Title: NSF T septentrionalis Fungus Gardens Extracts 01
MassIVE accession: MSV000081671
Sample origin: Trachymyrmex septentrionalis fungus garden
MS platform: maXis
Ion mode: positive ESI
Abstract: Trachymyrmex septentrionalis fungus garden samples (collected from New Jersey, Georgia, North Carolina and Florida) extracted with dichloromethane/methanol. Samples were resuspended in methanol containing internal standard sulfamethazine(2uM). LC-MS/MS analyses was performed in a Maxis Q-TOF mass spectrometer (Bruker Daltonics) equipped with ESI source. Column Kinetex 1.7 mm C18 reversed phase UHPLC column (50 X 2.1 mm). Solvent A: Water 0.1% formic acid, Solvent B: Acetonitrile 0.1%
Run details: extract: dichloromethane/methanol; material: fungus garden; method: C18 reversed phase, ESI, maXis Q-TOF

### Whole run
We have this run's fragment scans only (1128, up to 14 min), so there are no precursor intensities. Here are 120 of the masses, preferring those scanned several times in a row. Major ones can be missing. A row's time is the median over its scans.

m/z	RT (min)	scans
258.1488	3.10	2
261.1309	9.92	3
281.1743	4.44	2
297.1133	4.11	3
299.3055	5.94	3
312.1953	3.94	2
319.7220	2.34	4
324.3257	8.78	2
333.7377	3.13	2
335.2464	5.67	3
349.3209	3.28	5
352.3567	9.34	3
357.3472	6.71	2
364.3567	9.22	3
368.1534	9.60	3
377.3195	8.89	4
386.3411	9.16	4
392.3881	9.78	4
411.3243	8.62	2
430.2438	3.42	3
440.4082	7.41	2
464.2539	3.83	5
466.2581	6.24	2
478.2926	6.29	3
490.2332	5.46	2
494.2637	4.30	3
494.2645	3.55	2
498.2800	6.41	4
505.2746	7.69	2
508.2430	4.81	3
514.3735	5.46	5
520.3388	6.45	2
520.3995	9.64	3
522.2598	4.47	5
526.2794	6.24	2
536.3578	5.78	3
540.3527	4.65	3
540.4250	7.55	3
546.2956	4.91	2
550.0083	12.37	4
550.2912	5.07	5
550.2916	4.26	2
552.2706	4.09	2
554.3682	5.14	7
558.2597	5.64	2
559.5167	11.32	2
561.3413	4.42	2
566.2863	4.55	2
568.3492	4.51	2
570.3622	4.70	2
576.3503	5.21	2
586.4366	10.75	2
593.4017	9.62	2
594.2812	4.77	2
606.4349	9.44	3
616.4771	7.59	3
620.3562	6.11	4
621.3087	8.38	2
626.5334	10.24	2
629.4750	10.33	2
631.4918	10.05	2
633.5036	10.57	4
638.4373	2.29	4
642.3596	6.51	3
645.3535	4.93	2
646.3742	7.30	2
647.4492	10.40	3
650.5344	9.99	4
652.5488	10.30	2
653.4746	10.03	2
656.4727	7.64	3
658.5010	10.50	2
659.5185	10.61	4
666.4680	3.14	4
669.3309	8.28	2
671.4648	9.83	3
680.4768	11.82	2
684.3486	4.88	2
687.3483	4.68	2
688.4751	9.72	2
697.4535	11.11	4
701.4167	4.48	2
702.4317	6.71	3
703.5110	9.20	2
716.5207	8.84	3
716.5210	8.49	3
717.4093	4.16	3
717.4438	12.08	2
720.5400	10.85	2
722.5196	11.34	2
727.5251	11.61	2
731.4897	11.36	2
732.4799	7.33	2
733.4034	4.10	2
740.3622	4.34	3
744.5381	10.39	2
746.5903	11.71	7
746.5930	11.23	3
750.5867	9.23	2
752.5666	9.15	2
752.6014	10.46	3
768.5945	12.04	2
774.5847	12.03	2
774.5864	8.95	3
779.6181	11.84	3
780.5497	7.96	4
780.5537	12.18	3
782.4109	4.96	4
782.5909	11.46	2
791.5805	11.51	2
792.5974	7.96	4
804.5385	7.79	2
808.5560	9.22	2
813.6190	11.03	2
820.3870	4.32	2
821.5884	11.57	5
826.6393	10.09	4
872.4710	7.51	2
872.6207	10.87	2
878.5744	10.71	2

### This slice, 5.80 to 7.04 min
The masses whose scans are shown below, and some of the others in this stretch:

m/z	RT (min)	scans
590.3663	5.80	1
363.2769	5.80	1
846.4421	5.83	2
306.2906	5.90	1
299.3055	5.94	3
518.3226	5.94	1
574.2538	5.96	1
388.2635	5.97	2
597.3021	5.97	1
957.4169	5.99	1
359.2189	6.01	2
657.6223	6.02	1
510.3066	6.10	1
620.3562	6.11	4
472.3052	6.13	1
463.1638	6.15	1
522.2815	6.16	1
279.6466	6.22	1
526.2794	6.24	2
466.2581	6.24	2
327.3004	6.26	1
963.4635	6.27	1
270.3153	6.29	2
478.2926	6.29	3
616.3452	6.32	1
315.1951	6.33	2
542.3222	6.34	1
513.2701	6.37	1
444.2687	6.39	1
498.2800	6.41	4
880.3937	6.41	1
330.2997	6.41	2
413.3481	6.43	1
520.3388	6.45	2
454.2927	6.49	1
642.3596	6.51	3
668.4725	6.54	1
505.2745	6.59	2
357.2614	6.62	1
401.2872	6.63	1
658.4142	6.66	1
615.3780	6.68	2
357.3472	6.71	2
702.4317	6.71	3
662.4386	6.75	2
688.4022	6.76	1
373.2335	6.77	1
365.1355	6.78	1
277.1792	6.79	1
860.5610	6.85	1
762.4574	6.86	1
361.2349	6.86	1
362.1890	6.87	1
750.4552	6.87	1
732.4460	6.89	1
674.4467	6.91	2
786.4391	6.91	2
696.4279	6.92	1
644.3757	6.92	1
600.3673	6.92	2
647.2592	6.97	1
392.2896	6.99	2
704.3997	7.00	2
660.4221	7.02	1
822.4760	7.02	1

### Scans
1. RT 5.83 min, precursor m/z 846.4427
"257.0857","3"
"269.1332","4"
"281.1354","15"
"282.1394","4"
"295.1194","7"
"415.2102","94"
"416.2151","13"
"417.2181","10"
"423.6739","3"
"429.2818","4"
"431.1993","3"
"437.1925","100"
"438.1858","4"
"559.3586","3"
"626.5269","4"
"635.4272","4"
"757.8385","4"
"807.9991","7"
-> Best ion formula, uncertain: C48H64NO12+. This ion alone may not settle the call.

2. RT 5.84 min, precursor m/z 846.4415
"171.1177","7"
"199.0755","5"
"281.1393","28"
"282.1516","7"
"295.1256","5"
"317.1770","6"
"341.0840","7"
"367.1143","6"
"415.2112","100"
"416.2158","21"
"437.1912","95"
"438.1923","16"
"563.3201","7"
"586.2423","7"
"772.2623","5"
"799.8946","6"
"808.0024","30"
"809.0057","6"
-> Best ion formula, uncertain: C48H64NO12+. This ion alone may not settle the call. Confidence 0.76.
Fragment ions: 171.1177 C13H15+; 199.0755 C13H11O2+; 281.1393 C15H21O5+; 415.2112 C24H31O6+; 437.1912 C33H25O+; 563.3201 C31H47O9+; 586.2423 C34H36NO8+

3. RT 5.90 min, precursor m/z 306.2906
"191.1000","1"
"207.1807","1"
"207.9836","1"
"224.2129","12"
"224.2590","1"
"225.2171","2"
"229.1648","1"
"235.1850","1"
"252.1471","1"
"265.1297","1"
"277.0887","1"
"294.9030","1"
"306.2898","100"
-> The ion is C19H36N3+. This scan alone may not settle the call. Confidence 0.92.
Fragment ions: 224.2129 C13H26N3+; 306.2898 precursor

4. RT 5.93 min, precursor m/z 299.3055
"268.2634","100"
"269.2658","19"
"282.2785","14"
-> Likely formula C18H38N2O ([M+H]+, ion C18H39N2O+). This scan alone may not settle the call. Confidence 0.74.
Fragment ions: 268.2634 C17H34NO+; 282.2785 C18H36NO+

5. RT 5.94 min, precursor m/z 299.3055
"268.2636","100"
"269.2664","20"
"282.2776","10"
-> The ion is C18H39N2O+. Confidence 1.00.
Fragment ions: 268.2636 C17H34NO+; 282.2776 C18H36NO+

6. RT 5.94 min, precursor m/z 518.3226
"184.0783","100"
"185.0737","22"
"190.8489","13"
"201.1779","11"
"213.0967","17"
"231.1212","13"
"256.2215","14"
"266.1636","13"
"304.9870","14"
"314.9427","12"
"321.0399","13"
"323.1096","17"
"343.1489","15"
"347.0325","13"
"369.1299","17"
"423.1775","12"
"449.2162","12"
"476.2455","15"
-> The ion is C26H49NO7P+. This scan alone may not settle the call. Some main peaks are unassigned, so the spectrum may be mixed.

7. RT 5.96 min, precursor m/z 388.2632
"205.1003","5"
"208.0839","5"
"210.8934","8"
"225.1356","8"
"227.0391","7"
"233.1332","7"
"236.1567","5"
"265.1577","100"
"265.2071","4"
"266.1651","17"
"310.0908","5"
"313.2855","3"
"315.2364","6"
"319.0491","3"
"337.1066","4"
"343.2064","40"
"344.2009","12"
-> Likely formula C27H33NO ([M+H]+, ion C27H34NO+). Confidence 0.76.
Fragment ions: 205.1003 C16H13+; 233.1332 C18H17+; 265.1577 C19H21O+; 266.1651 C19H22O+•; 343.2064 C25H27O+; 344.2009 C24H26NO+
Possible structures for C27H33NO [M+H]+ (probability): CN(C)Cc1cc(C(C)(C)c2ccccc2)cc(C(C)(C)c2ccccc2)c1O (in silico): 16%; CN(C)Cc1cc(C(C)(C)c2ccccc2)c(O)c(C(C)(C)c2ccccc2)c1 (in silico): 4%; not listed: 80%

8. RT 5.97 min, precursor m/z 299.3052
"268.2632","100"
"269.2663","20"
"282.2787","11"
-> Tentatively N-[3-(methylamino)propyl]tetradecanamide, CCCCCCCCCCCCCC(=O)NCCCNC or a related isomer (C18H38N2O, [M+H]+). Confidence 0.50.
Fragment ions: 268.2632 C17H34NO+; 282.2787 C18H36NO+

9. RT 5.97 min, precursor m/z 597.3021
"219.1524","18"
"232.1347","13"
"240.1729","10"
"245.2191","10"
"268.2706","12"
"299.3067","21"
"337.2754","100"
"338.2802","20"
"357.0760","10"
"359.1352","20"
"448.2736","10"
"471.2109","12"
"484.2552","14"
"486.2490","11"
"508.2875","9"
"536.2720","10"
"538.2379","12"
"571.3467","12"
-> Best ion formula, uncertain: C27H50O12P+. This scan alone may not settle the call.

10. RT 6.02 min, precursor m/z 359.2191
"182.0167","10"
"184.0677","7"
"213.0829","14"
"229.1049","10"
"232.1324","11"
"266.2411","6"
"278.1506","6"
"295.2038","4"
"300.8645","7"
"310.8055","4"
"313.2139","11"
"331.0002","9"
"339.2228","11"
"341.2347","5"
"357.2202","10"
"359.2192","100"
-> The ion is C20H32NaO4+. This ion alone may not settle the call.

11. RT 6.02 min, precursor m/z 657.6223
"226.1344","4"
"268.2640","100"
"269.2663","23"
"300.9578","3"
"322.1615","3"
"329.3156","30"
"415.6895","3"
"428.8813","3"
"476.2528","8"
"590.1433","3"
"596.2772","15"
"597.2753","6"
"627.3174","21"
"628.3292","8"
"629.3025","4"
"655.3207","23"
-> Best ion formula, uncertain: C38H81N4O4+. This ion alone may not settle the call. Confidence 0.55.
Fragment ions: 268.2640 C17H34NO+; 329.3156 C19H41N2O2+

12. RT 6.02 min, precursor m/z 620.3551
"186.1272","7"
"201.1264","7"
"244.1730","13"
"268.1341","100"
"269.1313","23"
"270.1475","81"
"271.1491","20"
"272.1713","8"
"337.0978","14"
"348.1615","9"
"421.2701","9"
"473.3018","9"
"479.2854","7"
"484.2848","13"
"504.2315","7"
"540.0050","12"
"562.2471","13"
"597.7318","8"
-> Best ion formula, uncertain: C37H50NO7+. This scan alone may not settle the call. Confidence 0.71.
Fragment ions: 186.1272 C13H16N+; 201.1264 C14H17O+; 268.1341 C17H18NO2+; 269.1313 C21H17+; 270.1475 C17H20NO2+; 484.2848 C32H38NO3+

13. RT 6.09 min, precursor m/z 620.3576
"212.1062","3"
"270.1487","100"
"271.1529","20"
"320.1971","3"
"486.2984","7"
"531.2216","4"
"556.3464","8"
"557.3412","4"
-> Best ion formula, uncertain: C37H50NO7+. Confidence 0.82.
Fragment ions: 270.1487 C17H20NO2+; 486.2984 C32H40NO3+
Possible structures (probability): CC1(C)CC2=C(Cc3cc(C(=O)CC4CCC5C6=CC(=O)C(C(C)(C)O)OC6CCC5(C)C4(C)C(=O)O)c(N)cc32)C(C)(C)O1 as [M+H]+ (in silico): 5%; Voluhemin A, CC(C)=CC1OC2C(OC3CCC4(C)C(O)(CCC5CC6(O)c7c(CC8OC8(C)C)cccc7NC6(O)C54C)C34OC24)C(C)(C)O1 as [M+H-H2O]+: 4%; CC(C)=CC1OC2C(OC3CCC4(C)C5(C)c6[nH]c7c(O)ccc(CC8OC8(C)C)c7c6CC5CCC4(O)C34OC24)C(C)(C)O1 as [M+H]+ (in silico): 3%; not listed: 88%

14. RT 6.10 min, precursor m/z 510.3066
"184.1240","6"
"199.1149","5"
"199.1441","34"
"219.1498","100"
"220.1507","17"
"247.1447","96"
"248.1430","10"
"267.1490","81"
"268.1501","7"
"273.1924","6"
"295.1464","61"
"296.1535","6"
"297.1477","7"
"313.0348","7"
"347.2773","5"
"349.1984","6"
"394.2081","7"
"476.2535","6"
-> Best ion formula, uncertain: C28H40N5O4+. Confidence 0.81.
Fragment ions: 199.1441 C10H19N2O2+; 219.1498 C13H19N2O+; 247.1447 C14H19N2O2+; 248.1430 C18H18N+; 267.1490 C17H19N2O+; 273.1924 C12H25N4O3+; 297.1477 C19H21O3+

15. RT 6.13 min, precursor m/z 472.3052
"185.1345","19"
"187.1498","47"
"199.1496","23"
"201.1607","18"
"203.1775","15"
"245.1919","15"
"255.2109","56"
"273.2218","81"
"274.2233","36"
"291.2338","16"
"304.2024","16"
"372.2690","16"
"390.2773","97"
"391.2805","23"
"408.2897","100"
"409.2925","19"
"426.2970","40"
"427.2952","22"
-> The ion is C28H42NO5+. Confidence 0.97. Likely class: Macrolides and analogues.
Fragment ions: 255.2109 C19H27+; 273.2218 C19H29O+; 304.2024 C19H28O3+•; 372.2690 C27H34N+; 390.2773 C27H36NO+; 408.2897 C27H38NO2+

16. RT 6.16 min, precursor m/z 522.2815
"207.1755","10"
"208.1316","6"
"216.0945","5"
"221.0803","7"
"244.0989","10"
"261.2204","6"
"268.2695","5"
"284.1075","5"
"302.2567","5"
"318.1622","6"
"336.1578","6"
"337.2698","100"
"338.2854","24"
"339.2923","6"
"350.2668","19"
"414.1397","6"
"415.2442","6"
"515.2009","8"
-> The ion is C24H45NO9P+. This scan alone may not settle the call.

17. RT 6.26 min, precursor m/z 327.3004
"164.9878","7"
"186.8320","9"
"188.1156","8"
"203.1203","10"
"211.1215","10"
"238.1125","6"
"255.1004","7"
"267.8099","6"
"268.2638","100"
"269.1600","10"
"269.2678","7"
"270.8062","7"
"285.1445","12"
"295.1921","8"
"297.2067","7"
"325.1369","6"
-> Best ion formula, uncertain: C19H39N2O2+. Confidence 0.77.
Fragment ions: 268.2638 C17H34NO+

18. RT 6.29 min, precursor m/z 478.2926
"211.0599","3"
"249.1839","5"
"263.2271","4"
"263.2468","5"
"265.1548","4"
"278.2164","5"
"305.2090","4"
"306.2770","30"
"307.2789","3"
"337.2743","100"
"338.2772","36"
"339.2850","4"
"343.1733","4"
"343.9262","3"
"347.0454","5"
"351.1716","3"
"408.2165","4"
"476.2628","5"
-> lysophosphatidylethanolamine; LPE 18:2; C23H44NO7P; [M+H]+.
Fragment ions: 249.1839 C16H25O2+; 337.2743 C21H37O3+

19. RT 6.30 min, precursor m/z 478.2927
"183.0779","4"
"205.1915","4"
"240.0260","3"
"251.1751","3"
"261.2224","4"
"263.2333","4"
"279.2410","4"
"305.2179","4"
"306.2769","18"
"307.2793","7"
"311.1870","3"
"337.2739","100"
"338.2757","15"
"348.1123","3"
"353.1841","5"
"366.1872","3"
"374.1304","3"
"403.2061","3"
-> Lipid: LPE 18:2 (C23H44NO7P, [M+H]+). Double-bond position and branching are not determined.
Fragment ions: 337.2739 C21H37O3+

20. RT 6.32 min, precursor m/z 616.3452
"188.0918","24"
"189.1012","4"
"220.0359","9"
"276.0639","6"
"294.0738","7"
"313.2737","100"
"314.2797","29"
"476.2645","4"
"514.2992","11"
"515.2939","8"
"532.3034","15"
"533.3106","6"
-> Best ion formula, uncertain: C27H55NO12P+. Confidence 0.81. Likely class: Glycerophospholipids.
Fragment ions: 188.0918 C8H14NO4+; 220.0359 C7H11NO5P+; 294.0738 C10H17NO7P+; 313.2737 C19H37O3+; 514.2992 C26H44NO9+; 532.3034 C26H47NO8P+
Possible structures for C27H54NO12P [M+H]+ (probability): CCCCCCCCCCCCCCCC(=O)OC(CO)COP(=O)(O)OCCNCC1(O)OCC(O)C(O)C1O: 9%; CCCCCCCCCCCCCCCC(=O)OCC(O)COP(=O)(O)OCCNCC1(O)OCC(O)C(O)C1O: 6%; not listed: 85%

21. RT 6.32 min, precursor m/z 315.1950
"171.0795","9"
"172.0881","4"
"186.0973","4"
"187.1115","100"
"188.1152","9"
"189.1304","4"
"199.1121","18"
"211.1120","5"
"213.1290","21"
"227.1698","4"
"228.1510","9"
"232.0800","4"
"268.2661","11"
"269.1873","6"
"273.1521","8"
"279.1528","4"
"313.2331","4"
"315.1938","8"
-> Tentatively CC(C)c1ccc2c(c1)C(=O)CC1C(C)(C(=O)O)CCCC21C or a related isomer (C20H26O3, [M+H]+). Confidence 0.64. Likely class: Prenol lipids.
Fragment ions: 171.0795 C12H11O+; 187.1115 C13H15O+; 199.1121 C14H15O+; 211.1120 C15H15O+; 315.1938 precursor
Possible structures for C20H26O3 [M+H]+ (probability): CC(C)c1ccc2c(c1)C(=O)CC1C(C)(C(=O)O)CCCC21C: 43%; not listed: 57%

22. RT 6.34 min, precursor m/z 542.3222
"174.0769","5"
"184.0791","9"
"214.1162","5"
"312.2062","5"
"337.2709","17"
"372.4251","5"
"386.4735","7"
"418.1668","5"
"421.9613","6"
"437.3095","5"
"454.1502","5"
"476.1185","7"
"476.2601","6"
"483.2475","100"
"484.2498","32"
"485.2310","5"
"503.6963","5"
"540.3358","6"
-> Likely formula C26H50NO7P ([M+Na]+, ion C26H50NNaO7P+). This scan alone may not settle the call. Confidence 0.84.
Fragment ions: 174.0769 C7H12NO4+; 337.2709 C19H38NaO3+; 483.2475 C23H41NaO7P+

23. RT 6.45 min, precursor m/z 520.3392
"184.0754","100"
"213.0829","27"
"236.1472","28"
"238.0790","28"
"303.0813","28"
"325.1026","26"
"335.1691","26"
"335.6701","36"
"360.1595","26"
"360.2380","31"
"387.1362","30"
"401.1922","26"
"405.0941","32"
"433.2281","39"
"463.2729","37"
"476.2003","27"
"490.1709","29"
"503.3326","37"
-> Best ion formula, uncertain: C26H51NO7P+.

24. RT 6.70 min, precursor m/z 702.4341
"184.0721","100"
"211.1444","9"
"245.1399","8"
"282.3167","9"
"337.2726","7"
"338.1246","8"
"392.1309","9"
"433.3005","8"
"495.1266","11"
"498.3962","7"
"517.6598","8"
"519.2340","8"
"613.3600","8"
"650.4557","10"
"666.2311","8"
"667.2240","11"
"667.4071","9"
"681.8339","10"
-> Best ion formula, uncertain: C36H65NO10P+. Confidence 0.57.
Fragment ions: 337.2726 C21H37O3+; 338.1246 C16H20NO7+; 519.2340 C24H40O10P+

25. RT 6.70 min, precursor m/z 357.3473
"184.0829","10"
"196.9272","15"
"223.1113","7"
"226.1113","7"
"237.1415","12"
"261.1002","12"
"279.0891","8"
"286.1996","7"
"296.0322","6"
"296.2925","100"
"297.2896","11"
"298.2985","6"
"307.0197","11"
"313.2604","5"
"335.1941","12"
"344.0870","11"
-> The ion is C21H45N2O2+. This scan alone may not settle the call.

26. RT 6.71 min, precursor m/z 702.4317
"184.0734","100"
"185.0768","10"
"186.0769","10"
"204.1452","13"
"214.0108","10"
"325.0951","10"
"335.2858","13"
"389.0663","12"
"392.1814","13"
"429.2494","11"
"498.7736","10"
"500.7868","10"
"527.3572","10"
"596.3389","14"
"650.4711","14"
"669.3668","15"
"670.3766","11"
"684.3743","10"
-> Tentatively the lipid PS 30:3 (C36H64NO10P, [M+H]+). This scan alone may not settle the call. Confidence 0.67.
Fragment ions: 184.0734 C5H15NO4P+; 214.0108 C4H9NO7P+; 325.0951 C18H15NO5+•; 392.1814 C17H31NO7P+

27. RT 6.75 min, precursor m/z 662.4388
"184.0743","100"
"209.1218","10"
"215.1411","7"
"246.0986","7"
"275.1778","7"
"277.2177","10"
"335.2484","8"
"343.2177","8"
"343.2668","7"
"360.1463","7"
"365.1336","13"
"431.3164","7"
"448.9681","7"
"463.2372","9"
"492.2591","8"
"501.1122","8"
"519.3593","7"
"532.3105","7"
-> Best ion formula, uncertain: C34H65NO9P+. This scan alone may not settle the call.

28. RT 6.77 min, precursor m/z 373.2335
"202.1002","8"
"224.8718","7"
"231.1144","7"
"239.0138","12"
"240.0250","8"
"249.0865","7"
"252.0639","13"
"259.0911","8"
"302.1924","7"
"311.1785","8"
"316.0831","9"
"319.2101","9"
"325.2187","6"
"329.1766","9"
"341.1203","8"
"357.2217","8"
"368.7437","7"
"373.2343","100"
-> Best ion formula, uncertain: C21H34NaO4+. This ion alone may not settle the call.

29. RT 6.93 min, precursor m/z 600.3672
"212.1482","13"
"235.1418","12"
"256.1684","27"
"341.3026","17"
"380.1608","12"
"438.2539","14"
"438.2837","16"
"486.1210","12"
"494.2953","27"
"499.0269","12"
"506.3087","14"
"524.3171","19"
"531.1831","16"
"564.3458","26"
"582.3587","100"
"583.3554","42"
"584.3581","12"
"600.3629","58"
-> Neutral losses: H2O to 582.3587, 2 H2O to 564.3458.

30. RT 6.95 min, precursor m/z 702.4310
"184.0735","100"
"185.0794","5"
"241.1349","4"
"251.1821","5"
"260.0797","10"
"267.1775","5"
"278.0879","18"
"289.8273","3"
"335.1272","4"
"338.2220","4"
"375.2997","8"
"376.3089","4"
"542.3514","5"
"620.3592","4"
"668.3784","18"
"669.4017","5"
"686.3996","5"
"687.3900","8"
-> Best ion formula, uncertain: C34H66NNaO10P+. Confidence 0.57.
Fragment ions: 686.3996 C33H62NNaO10P+

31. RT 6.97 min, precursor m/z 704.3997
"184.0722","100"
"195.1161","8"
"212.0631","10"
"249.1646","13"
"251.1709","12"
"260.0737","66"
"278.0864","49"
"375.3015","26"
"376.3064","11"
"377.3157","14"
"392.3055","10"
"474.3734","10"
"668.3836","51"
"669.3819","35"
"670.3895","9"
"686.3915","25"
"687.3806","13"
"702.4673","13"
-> Neutral losses: H2O to 686.3915.

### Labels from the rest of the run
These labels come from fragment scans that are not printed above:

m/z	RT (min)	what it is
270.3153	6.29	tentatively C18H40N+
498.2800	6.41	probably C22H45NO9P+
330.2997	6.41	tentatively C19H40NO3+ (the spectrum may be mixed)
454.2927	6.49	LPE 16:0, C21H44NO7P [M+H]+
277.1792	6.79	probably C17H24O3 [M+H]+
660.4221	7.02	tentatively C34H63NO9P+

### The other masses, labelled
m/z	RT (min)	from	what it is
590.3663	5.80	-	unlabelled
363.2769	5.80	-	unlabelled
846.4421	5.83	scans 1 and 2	tentatively C48H64NO12+
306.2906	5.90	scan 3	probably C19H36N3+
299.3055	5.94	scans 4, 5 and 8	tentatively N-[3-(methylamino)propyl]tetradecanamide or an isomer, C18H38N2O [M+H]+, usually a lab contaminant
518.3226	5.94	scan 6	probably C26H49NO7P+ (the spectrum may be mixed)
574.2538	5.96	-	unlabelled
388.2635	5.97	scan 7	probably C27H33NO [M+H]+
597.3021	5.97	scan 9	tentatively C27H50O12P+
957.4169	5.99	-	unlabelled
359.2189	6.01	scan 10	probably C20H32NaO4+
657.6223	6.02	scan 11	tentatively C38H81N4O4+
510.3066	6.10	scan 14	tentatively C28H40N5O4+
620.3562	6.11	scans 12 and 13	tentatively C37H50NO7+
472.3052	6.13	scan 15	C28H42NO5+
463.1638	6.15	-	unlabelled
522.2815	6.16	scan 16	probably C24H45NO9P+
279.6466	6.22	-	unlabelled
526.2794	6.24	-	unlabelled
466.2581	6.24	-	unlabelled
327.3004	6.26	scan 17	tentatively C19H39N2O2+
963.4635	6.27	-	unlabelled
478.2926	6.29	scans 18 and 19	LPE 18:2, C23H44NO7P [M+H]+
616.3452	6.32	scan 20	tentatively C27H55NO12P+
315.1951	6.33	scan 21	tentatively CC(C)c1ccc2c(c1)C(=O)CC1C(C)(C(=O)O)CCCC21C or an isomer, C20H26O3 [M+H]+
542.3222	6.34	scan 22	probably C26H50NO7P [M+Na]+
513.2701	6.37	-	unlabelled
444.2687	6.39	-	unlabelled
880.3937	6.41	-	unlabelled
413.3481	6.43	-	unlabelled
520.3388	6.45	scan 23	tentatively C26H51NO7P+
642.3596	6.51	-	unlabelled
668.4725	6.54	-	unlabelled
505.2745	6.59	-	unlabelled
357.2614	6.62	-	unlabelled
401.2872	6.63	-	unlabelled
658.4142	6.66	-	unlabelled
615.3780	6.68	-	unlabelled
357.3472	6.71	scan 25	probably C21H45N2O2+
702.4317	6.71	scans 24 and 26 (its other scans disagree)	tentatively PS 30:3, C36H64NO10P [M+H]+
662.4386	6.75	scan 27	tentatively C34H65NO9P+
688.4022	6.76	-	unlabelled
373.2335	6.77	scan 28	tentatively C21H34NaO4+
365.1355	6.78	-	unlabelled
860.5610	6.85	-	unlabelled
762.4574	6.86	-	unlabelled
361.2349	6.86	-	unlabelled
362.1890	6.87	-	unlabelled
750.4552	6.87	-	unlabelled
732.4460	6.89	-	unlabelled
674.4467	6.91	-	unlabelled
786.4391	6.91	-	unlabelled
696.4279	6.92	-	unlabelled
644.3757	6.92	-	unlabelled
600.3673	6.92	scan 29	unlabelled
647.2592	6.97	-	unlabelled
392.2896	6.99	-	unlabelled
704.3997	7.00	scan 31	unlabelled
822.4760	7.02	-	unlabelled